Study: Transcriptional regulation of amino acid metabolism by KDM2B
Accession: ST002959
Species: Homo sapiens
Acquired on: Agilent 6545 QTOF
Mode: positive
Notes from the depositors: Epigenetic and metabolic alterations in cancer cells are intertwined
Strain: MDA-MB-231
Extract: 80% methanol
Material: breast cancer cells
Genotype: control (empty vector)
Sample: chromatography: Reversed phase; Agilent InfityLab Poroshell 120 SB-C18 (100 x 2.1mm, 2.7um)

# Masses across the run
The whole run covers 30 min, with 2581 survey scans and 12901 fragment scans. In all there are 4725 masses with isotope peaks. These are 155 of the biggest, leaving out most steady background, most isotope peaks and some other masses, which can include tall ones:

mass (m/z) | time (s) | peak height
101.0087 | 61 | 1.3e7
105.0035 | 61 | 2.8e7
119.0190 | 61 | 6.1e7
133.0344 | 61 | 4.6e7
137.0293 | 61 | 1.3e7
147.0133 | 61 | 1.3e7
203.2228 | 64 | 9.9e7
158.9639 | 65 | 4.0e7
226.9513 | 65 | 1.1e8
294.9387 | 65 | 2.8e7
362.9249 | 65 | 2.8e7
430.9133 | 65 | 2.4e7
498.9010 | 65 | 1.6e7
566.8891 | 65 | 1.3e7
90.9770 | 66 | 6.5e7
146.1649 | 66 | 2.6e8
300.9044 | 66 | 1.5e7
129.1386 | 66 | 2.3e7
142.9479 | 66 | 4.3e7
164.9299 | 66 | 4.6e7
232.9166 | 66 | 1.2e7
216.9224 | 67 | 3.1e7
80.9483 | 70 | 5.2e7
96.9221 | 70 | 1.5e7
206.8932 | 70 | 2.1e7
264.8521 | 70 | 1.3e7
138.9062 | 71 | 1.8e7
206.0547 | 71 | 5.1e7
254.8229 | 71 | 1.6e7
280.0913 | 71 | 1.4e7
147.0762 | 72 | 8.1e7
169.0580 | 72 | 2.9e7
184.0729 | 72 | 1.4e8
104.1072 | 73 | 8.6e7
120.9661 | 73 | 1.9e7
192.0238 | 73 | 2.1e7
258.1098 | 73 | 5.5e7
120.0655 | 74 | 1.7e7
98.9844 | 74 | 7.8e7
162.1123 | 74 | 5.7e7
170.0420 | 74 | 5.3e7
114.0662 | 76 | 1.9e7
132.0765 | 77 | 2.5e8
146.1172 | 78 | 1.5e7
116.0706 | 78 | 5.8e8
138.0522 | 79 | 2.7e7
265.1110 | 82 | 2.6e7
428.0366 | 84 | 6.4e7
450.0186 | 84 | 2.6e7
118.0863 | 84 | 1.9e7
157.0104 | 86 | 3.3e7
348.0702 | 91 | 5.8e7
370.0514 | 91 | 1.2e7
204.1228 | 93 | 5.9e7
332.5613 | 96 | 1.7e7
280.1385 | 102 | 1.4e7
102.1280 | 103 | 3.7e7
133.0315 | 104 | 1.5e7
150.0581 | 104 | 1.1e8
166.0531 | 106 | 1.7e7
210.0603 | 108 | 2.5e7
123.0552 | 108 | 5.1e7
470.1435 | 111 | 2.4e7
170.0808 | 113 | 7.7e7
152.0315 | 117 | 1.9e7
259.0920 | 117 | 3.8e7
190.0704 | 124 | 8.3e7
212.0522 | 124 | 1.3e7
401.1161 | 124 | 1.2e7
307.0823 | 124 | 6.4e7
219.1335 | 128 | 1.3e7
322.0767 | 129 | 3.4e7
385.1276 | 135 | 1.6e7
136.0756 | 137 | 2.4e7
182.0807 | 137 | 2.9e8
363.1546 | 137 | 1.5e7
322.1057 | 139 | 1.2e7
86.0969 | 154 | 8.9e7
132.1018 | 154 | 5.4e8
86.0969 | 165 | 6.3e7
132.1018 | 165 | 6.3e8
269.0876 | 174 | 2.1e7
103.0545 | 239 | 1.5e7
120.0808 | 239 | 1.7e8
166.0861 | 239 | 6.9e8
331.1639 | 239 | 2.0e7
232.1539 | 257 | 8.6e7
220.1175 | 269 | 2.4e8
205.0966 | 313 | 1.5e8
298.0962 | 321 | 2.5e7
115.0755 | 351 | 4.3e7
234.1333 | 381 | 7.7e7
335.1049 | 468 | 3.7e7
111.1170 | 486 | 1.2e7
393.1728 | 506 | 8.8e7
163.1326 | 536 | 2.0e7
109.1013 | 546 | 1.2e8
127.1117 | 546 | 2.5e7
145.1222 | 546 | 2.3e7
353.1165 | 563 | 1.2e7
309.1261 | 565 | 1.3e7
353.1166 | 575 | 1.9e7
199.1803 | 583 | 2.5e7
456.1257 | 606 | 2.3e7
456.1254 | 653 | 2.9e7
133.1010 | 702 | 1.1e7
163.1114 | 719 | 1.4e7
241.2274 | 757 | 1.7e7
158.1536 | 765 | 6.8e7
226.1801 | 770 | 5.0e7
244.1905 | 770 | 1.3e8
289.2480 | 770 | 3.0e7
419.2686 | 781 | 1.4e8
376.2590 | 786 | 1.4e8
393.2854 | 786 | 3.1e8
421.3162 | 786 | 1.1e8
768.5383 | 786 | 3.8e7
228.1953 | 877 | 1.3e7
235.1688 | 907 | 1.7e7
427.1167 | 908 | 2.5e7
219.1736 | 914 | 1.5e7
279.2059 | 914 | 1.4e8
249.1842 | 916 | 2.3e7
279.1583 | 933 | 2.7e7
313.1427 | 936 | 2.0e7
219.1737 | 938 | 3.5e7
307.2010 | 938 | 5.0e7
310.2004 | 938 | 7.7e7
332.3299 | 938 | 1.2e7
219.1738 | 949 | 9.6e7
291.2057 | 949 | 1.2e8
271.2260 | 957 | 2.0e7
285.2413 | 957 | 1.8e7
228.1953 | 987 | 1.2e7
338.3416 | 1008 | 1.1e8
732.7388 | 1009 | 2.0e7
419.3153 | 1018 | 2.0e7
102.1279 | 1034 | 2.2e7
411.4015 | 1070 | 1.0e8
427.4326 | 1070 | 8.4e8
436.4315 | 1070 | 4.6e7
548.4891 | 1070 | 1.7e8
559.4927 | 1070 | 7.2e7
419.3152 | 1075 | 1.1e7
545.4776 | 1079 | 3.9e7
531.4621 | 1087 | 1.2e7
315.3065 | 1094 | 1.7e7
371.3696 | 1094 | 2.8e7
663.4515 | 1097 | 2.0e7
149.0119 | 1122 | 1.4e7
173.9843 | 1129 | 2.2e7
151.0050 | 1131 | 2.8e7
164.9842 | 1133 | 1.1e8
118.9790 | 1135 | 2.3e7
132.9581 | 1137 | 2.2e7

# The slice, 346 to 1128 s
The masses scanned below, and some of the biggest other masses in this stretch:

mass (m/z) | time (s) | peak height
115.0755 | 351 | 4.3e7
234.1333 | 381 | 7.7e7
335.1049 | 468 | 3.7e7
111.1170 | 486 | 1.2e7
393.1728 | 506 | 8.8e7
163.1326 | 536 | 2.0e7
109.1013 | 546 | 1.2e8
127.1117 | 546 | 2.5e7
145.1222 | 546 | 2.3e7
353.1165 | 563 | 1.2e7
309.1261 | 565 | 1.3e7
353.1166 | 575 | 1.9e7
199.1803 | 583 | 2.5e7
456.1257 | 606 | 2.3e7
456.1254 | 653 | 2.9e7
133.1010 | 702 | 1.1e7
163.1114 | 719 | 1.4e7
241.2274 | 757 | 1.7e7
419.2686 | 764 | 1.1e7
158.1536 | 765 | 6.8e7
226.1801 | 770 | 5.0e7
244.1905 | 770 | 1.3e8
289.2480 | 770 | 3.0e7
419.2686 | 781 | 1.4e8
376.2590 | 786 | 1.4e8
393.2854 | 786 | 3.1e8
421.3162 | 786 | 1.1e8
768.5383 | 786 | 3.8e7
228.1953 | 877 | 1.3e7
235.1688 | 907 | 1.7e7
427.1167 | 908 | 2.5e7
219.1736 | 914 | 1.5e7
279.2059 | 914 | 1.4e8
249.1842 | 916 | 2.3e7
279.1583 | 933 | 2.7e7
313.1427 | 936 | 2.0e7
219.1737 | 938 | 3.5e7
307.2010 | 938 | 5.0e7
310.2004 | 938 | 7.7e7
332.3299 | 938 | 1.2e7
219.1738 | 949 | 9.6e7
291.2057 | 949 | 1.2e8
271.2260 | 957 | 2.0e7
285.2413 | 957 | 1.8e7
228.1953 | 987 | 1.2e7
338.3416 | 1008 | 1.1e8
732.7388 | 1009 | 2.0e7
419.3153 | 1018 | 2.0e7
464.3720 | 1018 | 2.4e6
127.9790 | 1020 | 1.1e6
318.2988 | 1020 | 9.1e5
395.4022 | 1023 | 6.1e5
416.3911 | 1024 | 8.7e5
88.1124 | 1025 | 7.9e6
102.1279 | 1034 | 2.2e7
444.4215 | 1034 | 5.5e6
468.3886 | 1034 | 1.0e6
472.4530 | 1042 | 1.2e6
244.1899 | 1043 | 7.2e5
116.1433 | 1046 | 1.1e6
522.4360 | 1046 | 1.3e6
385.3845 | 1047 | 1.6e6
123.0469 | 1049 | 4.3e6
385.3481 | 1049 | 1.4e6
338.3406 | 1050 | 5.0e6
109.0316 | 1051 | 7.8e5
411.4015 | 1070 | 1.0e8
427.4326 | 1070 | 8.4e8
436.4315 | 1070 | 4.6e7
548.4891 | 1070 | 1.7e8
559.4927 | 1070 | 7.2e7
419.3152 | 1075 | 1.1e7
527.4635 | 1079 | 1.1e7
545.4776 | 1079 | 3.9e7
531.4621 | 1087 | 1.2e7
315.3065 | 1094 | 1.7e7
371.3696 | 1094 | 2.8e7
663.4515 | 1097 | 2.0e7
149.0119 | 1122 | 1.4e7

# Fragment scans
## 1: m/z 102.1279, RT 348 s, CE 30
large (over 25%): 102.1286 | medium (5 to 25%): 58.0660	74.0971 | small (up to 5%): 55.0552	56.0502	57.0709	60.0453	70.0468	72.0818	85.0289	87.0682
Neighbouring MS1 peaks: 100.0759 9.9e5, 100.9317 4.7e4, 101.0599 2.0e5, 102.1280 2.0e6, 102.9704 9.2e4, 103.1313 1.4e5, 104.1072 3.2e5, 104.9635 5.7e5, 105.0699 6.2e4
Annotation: Likely formula C6H15N ([M+H]+, ion C6H16N+).
Ranked candidates for C6H15N [M+H]+:
  51% Triethylamine, CCN(CC)CC
  5% hexylamine, CCCCCCN
  44% other
Peak assignments:
  55.0552 C4H7+
  57.0709 C4H9+ (C2H7N lost)
  58.0660 C3H8N+ (C3H8 lost)
  72.0818 C4H10N+ (C2H6 lost)
  74.0971 C4H12N+ (C2H4 lost)
  102.1286 C6H16N+ (precursor)

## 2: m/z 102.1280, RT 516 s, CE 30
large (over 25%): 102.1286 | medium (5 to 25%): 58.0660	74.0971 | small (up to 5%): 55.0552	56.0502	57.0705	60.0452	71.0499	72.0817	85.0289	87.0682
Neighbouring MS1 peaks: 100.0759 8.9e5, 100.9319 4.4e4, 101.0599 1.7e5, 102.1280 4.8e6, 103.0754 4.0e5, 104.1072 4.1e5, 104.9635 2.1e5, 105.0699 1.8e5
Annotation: [M+H]+ of C6H15N; best candidate, uncertain: Triethylamine, CCN(CC)CC.
Ranked candidates for C6H15N [M+H]+:
  54% Triethylamine, CCN(CC)CC
  46% other
Peak assignments:
  55.0552 C4H7+
  57.0705 C4H9+ (C2H7N lost)
  58.0660 C3H8N+ (C3H8 lost)
  72.0817 C4H10N+ (C2H6 lost)
  74.0971 C4H12N+ (C2H4 lost)
  102.1286 C6H16N+ (precursor)

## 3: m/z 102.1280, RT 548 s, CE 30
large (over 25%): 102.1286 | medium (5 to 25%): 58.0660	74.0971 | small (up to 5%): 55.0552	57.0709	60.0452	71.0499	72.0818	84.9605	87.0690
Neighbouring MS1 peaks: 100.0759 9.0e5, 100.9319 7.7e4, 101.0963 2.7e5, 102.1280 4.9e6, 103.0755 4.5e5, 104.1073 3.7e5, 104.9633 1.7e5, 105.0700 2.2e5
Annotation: Likely Triethylamine, CCN(CC)CC (C6H15N, [M+H]+).
Ranked candidates for C6H15N [M+H]+:
  77% Triethylamine, CCN(CC)CC
  23% other
Peak assignments:
  55.0552 C4H7+
  57.0709 C4H9+ (C2H7N lost)
  58.0660 C3H8N+ (C3H8 lost)
  72.0818 C4H10N+ (C2H6 lost)
  74.0971 C4H12N+ (C2H4 lost)
  102.1286 C6H16N+ (precursor)

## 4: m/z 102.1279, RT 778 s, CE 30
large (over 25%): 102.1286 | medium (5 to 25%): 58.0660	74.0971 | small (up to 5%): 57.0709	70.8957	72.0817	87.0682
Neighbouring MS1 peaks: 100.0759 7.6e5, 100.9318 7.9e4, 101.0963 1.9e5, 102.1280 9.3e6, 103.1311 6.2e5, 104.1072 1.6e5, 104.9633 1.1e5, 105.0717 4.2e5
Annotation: Likely Triethylamine, CCN(CC)CC (C6H15N, [M+H]+).
Ranked candidates for C6H15N [M+H]+:
  77% Triethylamine, CCN(CC)CC
  23% other
Peak assignments:
  57.0709 C4H9+ (C2H7N lost)
  58.0660 C3H8N+ (C3H8 lost)
  72.0817 C4H10N+ (C2H6 lost)
  74.0971 C4H12N+ (C2H4 lost)
  102.1286 C6H16N+ (precursor)

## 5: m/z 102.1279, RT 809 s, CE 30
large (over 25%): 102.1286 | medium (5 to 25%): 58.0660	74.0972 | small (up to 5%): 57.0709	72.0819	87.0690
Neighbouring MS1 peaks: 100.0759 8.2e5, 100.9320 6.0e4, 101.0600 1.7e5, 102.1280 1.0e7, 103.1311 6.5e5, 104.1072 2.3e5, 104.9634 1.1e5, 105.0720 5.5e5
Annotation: Likely Triethylamine, CCN(CC)CC (C6H15N, [M+H]+).
Ranked candidates for C6H15N [M+H]+:
  78% Triethylamine, CCN(CC)CC
  22% other
Peak assignments:
  57.0709 C4H9+ (C2H7N lost)
  58.0660 C3H8N+ (C3H8 lost)
  72.0819 C4H10N+ (C2H6 lost)
  74.0972 C4H12N+ (C2H4 lost)
  102.1286 C6H16N+ (precursor)

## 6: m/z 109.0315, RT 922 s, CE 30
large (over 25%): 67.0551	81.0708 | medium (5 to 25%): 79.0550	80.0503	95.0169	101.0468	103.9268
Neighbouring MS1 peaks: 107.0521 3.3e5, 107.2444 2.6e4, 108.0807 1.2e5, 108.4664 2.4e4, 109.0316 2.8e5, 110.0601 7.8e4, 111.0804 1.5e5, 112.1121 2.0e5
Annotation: Unassigned.

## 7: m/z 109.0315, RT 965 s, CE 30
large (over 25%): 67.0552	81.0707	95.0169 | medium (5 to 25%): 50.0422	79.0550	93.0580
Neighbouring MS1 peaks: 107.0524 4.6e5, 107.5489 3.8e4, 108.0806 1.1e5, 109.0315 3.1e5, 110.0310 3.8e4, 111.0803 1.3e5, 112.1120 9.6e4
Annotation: The ion is C3H9O2S+. This scan alone may not settle the call.

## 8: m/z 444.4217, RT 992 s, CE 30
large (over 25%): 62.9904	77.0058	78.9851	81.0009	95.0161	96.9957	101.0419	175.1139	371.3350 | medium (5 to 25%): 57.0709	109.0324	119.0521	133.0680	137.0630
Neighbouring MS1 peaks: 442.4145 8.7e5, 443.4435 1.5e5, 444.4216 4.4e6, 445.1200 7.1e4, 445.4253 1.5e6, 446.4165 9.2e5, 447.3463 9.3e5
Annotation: Unassigned.

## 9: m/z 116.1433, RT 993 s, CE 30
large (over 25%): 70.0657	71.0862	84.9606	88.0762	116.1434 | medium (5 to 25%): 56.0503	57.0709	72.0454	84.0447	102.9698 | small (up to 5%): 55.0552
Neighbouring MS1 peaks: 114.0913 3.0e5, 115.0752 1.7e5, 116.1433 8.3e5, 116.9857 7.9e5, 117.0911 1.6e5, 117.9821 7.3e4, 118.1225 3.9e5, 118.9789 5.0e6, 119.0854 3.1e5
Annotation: Precursor loses C2H7N to 71.0862. Small ions: 71.0862 C5H11+.

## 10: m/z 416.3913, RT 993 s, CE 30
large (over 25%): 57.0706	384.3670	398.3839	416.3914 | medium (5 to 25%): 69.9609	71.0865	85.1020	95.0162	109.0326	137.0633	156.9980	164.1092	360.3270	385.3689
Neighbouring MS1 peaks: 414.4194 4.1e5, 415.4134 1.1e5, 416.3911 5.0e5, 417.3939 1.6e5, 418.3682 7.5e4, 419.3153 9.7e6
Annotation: Tentative formulas, best first: C25H54NOS+, score 0.17. Precursor loses H2O to 398.3839, CH4O to 384.3670. Small ions: 85.1020 C6H13+, 57.0706 C4H9+.

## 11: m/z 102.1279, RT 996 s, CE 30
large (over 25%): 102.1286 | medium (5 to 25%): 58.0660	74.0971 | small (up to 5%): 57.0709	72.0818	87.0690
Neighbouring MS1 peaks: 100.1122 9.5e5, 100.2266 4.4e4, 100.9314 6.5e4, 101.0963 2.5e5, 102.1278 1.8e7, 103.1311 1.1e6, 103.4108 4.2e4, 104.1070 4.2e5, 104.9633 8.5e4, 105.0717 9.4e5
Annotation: Likely Triethylamine, CCN(CC)CC (C6H15N, [M+H]+).
Ranked candidates for C6H15N [M+H]+:
  78% Triethylamine, CCN(CC)CC
  22% other
Peak assignments:
  57.0709 C4H9+ (C2H7N lost)
  58.0660 C3H8N+ (C3H8 lost)
  72.0818 C4H10N+ (C2H6 lost)
  74.0971 C4H12N+ (C2H4 lost)
  102.1286 C6H16N+ (precursor)

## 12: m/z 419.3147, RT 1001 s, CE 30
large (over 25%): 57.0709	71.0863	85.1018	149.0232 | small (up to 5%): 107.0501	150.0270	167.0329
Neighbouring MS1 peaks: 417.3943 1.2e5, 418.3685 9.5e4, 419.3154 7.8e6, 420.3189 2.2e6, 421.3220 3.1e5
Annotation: Small ions: 85.1018 C6H13+, 71.0863 C5H11+.

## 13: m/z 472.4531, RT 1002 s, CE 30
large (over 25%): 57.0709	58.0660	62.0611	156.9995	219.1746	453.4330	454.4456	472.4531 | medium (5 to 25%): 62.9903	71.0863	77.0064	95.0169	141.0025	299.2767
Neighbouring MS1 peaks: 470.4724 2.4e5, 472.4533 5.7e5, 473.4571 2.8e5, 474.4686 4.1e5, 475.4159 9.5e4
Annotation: Precursor loses H2O to 454.4456. Small ions: 71.0863 C5H11+.

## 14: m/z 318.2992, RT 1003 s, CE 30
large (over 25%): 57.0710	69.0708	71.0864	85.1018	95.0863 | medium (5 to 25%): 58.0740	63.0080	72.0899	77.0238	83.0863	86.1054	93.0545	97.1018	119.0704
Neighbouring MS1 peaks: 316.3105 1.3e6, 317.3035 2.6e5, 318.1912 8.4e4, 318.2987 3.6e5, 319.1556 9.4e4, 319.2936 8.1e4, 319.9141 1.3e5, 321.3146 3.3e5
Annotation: Likely formula C18H36O3 ([M+NH4]+, ion C18H40NO3+).
Peak assignments:
  57.0710 C4H9+
  63.0080 CH3O3+
  69.0708 C5H9+
  71.0864 C5H11+
  77.0238 C2H5O3+
  83.0863 C6H11+
  85.1018 C6H13+
  93.0545 C3H9O3+
  95.0863 C7H11+
  97.1018 C7H13+
  119.0704 C5H11O3+

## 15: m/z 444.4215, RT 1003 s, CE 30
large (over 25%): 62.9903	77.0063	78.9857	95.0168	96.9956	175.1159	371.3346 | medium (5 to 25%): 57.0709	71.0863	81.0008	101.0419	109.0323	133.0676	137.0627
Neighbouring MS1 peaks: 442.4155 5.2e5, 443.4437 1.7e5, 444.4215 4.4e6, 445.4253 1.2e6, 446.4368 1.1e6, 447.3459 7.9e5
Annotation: Small ions: 71.0863 C5H11+.

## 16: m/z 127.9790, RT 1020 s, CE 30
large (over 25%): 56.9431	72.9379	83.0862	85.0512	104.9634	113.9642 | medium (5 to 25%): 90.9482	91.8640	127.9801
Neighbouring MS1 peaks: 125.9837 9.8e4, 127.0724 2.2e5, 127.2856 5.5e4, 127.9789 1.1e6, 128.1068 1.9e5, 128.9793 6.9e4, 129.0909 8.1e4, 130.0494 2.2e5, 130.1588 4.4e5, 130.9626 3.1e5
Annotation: Reads as inorganic or metal-containing ion.

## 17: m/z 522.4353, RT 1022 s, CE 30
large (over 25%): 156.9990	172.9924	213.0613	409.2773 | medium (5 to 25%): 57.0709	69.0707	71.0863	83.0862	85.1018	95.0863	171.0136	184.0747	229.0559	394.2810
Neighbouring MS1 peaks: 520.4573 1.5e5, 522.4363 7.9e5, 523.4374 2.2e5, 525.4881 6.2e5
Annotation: Ion formula probably C28H60NO7+. This spectrum alone may not be enough to confirm it.

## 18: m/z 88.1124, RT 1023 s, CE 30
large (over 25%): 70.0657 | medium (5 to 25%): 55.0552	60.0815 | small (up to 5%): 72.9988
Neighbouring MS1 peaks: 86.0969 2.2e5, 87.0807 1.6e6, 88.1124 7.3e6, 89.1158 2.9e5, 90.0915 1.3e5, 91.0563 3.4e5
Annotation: Small ions: 60.0815 C3H10N+.

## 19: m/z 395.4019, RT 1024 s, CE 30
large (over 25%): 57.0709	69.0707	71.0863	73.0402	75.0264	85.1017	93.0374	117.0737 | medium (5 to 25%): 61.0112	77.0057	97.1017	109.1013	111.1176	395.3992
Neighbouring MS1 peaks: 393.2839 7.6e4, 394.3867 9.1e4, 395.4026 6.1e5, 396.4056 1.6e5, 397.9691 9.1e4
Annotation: Small ions: 111.1176 C8H15+, 109.1013 C8H13+, 97.1017 C7H13+, 85.1017 C6H13+, 73.0402 C2H5N2O+, 71.0863 C5H11+, 69.0707 C5H9+.

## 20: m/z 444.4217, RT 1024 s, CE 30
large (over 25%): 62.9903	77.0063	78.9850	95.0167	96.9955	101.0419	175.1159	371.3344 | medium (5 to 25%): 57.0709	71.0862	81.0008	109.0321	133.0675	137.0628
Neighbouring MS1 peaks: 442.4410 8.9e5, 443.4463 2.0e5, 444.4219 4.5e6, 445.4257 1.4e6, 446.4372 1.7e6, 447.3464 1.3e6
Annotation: Small ions: 71.0862 C5H11+.

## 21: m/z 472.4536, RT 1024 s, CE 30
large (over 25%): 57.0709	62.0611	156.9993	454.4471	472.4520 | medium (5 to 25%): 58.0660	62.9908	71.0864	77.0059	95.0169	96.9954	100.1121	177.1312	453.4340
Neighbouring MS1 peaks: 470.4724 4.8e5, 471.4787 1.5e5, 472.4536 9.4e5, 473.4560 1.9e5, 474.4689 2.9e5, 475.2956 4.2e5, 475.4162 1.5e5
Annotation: Precursor loses H2O to 454.4471. Small ions: 100.1121 C6H14N+, 71.0864 C5H11+.

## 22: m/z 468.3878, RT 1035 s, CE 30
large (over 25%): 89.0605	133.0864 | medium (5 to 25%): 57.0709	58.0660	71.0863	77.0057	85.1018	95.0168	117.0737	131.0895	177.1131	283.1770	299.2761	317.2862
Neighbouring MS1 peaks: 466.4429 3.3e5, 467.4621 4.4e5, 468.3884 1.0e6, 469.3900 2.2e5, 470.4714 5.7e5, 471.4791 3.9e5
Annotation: Likely formula C24H50O7 ([M+NH4]+, ion C24H54NO7+).
Ranked candidates for C24H50O7 [M+NH4]+:
  38% Hexaethylene glycol monododecyl ether, CCCCCCCCCCCCOCCOCCOCCOCCOCCOCCO
  4% CCCCCCCC(CCCC)OCCOCCOCCOCCOCCOCCO
  58% other
Peak assignments:
  57.0709 C4H9+
  71.0863 C5H11+
  85.1018 C6H13+
  283.1770 C12H27O7+

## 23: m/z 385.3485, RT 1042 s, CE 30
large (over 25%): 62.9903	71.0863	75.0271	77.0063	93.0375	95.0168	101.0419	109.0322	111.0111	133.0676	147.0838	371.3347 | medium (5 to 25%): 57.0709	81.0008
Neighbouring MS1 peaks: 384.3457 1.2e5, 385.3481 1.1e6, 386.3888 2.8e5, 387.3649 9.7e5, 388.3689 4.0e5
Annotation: Small ions: 71.0863 C5H11+.

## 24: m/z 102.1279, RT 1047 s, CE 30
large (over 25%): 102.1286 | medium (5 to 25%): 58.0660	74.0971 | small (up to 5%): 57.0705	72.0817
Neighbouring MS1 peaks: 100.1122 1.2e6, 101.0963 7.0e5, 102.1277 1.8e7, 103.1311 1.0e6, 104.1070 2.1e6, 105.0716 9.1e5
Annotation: Likely Triethylamine, CCN(CC)CC (C6H15N, [M+H]+).
Ranked candidates for C6H15N [M+H]+:
  78% Triethylamine, CCN(CC)CC
  22% other
Peak assignments:
  57.0705 C4H9+ (C2H7N lost)
  58.0660 C3H8N+ (C3H8 lost)
  72.0817 C4H10N+ (C2H6 lost)
  74.0971 C4H12N+ (C2H4 lost)
  102.1286 C6H16N+ (precursor)

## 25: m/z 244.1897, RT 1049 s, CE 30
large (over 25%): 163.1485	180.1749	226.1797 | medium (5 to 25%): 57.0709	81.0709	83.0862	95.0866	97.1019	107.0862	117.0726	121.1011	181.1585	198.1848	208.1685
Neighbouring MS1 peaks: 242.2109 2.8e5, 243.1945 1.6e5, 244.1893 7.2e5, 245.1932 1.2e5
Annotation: Likely formula C13H25NO3 ([M+H]+, ion C13H26NO3+). Class: Fatty Acyls.
Ranked candidates for C13H25NO3 [M+H]+:
  21% 13-amino-13-oxotridecanoic acid, NC(=O)CCCCCCCCCCCC(=O)O (in silico)
  79% other
Peak assignments:
  57.0709 C4H9+
  81.0709 C6H9+
  83.0862 C6H11+
  95.0866 C7H11+
  97.1019 C7H13+
  107.0862 C8H11+
  121.1011 C9H13+
  163.1485 C12H19+
  180.1749 C12H22N+ (CH2O2 + H2O lost)
  181.1585 C12H21O+ (CH5NO2 lost)

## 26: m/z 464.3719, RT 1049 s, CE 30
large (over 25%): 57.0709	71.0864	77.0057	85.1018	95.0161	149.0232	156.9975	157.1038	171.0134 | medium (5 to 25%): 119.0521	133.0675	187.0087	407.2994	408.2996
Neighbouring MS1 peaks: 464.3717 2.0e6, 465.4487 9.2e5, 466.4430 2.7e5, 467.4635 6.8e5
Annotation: The ion is C28H50NO4+. This scan alone may not settle the call. Some main peaks are unassigned, so the spectrum may be mixed.

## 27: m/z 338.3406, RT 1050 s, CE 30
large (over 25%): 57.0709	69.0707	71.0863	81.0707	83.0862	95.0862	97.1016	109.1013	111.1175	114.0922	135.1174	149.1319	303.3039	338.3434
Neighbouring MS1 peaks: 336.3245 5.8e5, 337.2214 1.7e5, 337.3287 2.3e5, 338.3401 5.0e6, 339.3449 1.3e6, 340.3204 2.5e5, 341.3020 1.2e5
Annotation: Likely formula C22H43NO ([M+H]+, ion C22H44NO+). Class: Fatty Acyls.
Peak assignments:
  57.0709 C4H9+
  69.0707 C5H9+
  71.0863 C5H11+
  81.0707 C6H9+
  83.0862 C6H11+
  95.0862 C7H11+
  97.1016 C7H13+
  109.1013 C8H13+
  111.1175 C8H15+
  114.0922 C6H12NO+
  135.1174 C10H15+
  338.3434 C22H44NO+ (precursor)

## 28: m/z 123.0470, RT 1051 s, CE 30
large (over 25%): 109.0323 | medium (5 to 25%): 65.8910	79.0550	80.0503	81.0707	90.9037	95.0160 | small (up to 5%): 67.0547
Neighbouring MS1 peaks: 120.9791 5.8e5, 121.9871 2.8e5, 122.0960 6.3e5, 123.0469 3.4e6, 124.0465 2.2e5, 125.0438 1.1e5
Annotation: Tentative formulas, best first: C4H11O2S+, score 0.37. Precursor loses C2H4 to 95.0160.

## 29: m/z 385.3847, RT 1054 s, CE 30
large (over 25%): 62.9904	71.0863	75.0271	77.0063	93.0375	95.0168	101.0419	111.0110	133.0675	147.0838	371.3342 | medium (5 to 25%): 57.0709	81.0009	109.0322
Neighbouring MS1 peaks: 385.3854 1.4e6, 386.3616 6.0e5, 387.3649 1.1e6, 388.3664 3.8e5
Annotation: Small ions: 71.0863 C5H11+.

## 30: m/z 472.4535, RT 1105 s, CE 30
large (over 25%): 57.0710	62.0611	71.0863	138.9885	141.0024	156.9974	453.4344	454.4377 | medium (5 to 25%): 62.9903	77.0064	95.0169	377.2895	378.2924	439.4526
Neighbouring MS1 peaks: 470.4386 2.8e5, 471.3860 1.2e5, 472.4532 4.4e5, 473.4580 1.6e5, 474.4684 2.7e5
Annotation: Small ions: 71.0863 C5H11+.

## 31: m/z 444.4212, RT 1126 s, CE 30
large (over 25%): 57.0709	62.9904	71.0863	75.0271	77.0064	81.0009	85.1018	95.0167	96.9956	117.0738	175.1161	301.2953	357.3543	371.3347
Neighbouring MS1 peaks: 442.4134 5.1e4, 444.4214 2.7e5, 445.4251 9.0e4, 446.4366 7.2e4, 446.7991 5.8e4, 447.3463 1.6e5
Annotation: Small ions: 85.1018 C6H13+, 71.0863 C5H11+.

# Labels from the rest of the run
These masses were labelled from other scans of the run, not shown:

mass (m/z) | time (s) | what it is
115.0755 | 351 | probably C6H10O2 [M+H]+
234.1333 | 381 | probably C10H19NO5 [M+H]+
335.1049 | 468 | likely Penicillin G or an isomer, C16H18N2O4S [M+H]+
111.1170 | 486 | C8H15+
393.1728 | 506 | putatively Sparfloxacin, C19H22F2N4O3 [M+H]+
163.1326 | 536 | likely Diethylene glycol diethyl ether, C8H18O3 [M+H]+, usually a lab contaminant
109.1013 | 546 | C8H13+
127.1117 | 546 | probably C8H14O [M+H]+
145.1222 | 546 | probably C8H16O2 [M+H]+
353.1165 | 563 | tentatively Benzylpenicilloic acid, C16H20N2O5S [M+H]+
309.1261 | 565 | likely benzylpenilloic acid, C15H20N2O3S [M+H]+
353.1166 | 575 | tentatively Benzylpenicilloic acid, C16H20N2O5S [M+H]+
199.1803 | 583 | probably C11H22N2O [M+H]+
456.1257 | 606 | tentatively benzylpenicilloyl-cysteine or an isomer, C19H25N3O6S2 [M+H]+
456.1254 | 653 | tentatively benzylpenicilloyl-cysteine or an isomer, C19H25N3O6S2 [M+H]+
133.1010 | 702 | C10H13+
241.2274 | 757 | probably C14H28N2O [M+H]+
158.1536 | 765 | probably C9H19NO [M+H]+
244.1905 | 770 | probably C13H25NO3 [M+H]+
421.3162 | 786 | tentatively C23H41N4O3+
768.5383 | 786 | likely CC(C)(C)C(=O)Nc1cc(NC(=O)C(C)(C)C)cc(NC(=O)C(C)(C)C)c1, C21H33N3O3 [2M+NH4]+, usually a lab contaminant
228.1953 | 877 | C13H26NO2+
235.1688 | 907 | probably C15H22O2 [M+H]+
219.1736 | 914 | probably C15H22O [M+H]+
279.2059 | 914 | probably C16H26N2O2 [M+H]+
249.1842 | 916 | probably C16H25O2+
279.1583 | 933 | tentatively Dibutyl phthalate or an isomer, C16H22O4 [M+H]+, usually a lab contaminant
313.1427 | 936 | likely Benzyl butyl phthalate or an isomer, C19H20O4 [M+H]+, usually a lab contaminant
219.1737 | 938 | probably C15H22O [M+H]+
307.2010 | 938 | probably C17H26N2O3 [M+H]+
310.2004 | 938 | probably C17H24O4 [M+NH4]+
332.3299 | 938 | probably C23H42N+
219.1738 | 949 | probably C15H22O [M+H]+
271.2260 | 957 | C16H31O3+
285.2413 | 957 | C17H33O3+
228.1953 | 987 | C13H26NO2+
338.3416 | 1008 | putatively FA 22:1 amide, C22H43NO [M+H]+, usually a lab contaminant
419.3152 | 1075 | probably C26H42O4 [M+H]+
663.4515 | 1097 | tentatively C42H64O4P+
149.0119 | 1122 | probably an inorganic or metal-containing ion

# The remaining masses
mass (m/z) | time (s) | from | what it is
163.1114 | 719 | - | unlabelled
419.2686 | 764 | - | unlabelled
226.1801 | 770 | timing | probably [M+H-H2O]+ of the molecule that gives 244.1905 (C13H25NO3)
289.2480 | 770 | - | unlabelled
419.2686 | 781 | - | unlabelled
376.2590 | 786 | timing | probably [M+H]+ of the molecule that gives 768.5383 (C21H33N3O3), usually a lab contaminant
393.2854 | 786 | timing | probably [M+NH4]+ of the molecule that gives 768.5383 (C21H33N3O3), usually a lab contaminant
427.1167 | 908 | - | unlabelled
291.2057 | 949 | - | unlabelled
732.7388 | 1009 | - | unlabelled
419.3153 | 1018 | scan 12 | unlabelled
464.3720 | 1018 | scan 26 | probably C28H50NO4+ (the spectrum may be mixed)
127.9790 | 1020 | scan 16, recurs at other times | probably an inorganic or metal-containing ion (perhaps background, or a peak's tail)
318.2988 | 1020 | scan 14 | probably C18H36O3 [M+NH4]+
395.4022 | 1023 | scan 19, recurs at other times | unlabelled (perhaps background, or a peak's tail)
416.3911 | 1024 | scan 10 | unlabelled
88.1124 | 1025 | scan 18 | unlabelled
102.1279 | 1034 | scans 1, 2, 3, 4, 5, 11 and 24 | likely Triethylamine, C6H15N [M+H]+, usually a lab contaminant
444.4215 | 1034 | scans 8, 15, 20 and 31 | unlabelled
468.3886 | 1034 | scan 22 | probably C24H50O7 [M+NH4]+
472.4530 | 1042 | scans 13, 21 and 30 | unlabelled
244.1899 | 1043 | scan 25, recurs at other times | probably C13H25NO3 [M+H]+ (perhaps background, or a peak's tail)
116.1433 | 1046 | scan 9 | unlabelled
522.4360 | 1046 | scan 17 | tentatively C28H60NO7+
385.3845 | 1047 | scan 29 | unlabelled
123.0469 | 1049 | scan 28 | unlabelled
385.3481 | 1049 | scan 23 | unlabelled
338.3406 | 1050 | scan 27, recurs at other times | probably C22H43NO [M+H]+ (perhaps background, or a peak's tail)
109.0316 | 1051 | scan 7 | probably C3H9O2S+
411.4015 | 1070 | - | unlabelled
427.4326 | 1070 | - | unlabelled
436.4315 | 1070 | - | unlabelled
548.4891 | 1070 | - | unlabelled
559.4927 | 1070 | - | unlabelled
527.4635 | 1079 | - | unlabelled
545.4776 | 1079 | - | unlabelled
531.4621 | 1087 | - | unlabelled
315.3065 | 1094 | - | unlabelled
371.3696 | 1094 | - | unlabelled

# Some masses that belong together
- At 770 s, 2 masses probably come from one molecule, C13H25NO3: 244.1905 [M+H]+ and 226.1801 [M+H-H2O]+.
- At 786 s, 3 masses probably come from one molecule, likely CC(C)(C)C(=O)Nc1cc(NC(=O)C(C)(C)C)cc(NC(=O)C(C)(C)C)c1 (C21H33N3O3), usually a lab contaminant: 768.5383 [2M+NH4]+, 376.2590 [M+H]+ and 393.2854 [M+NH4]+.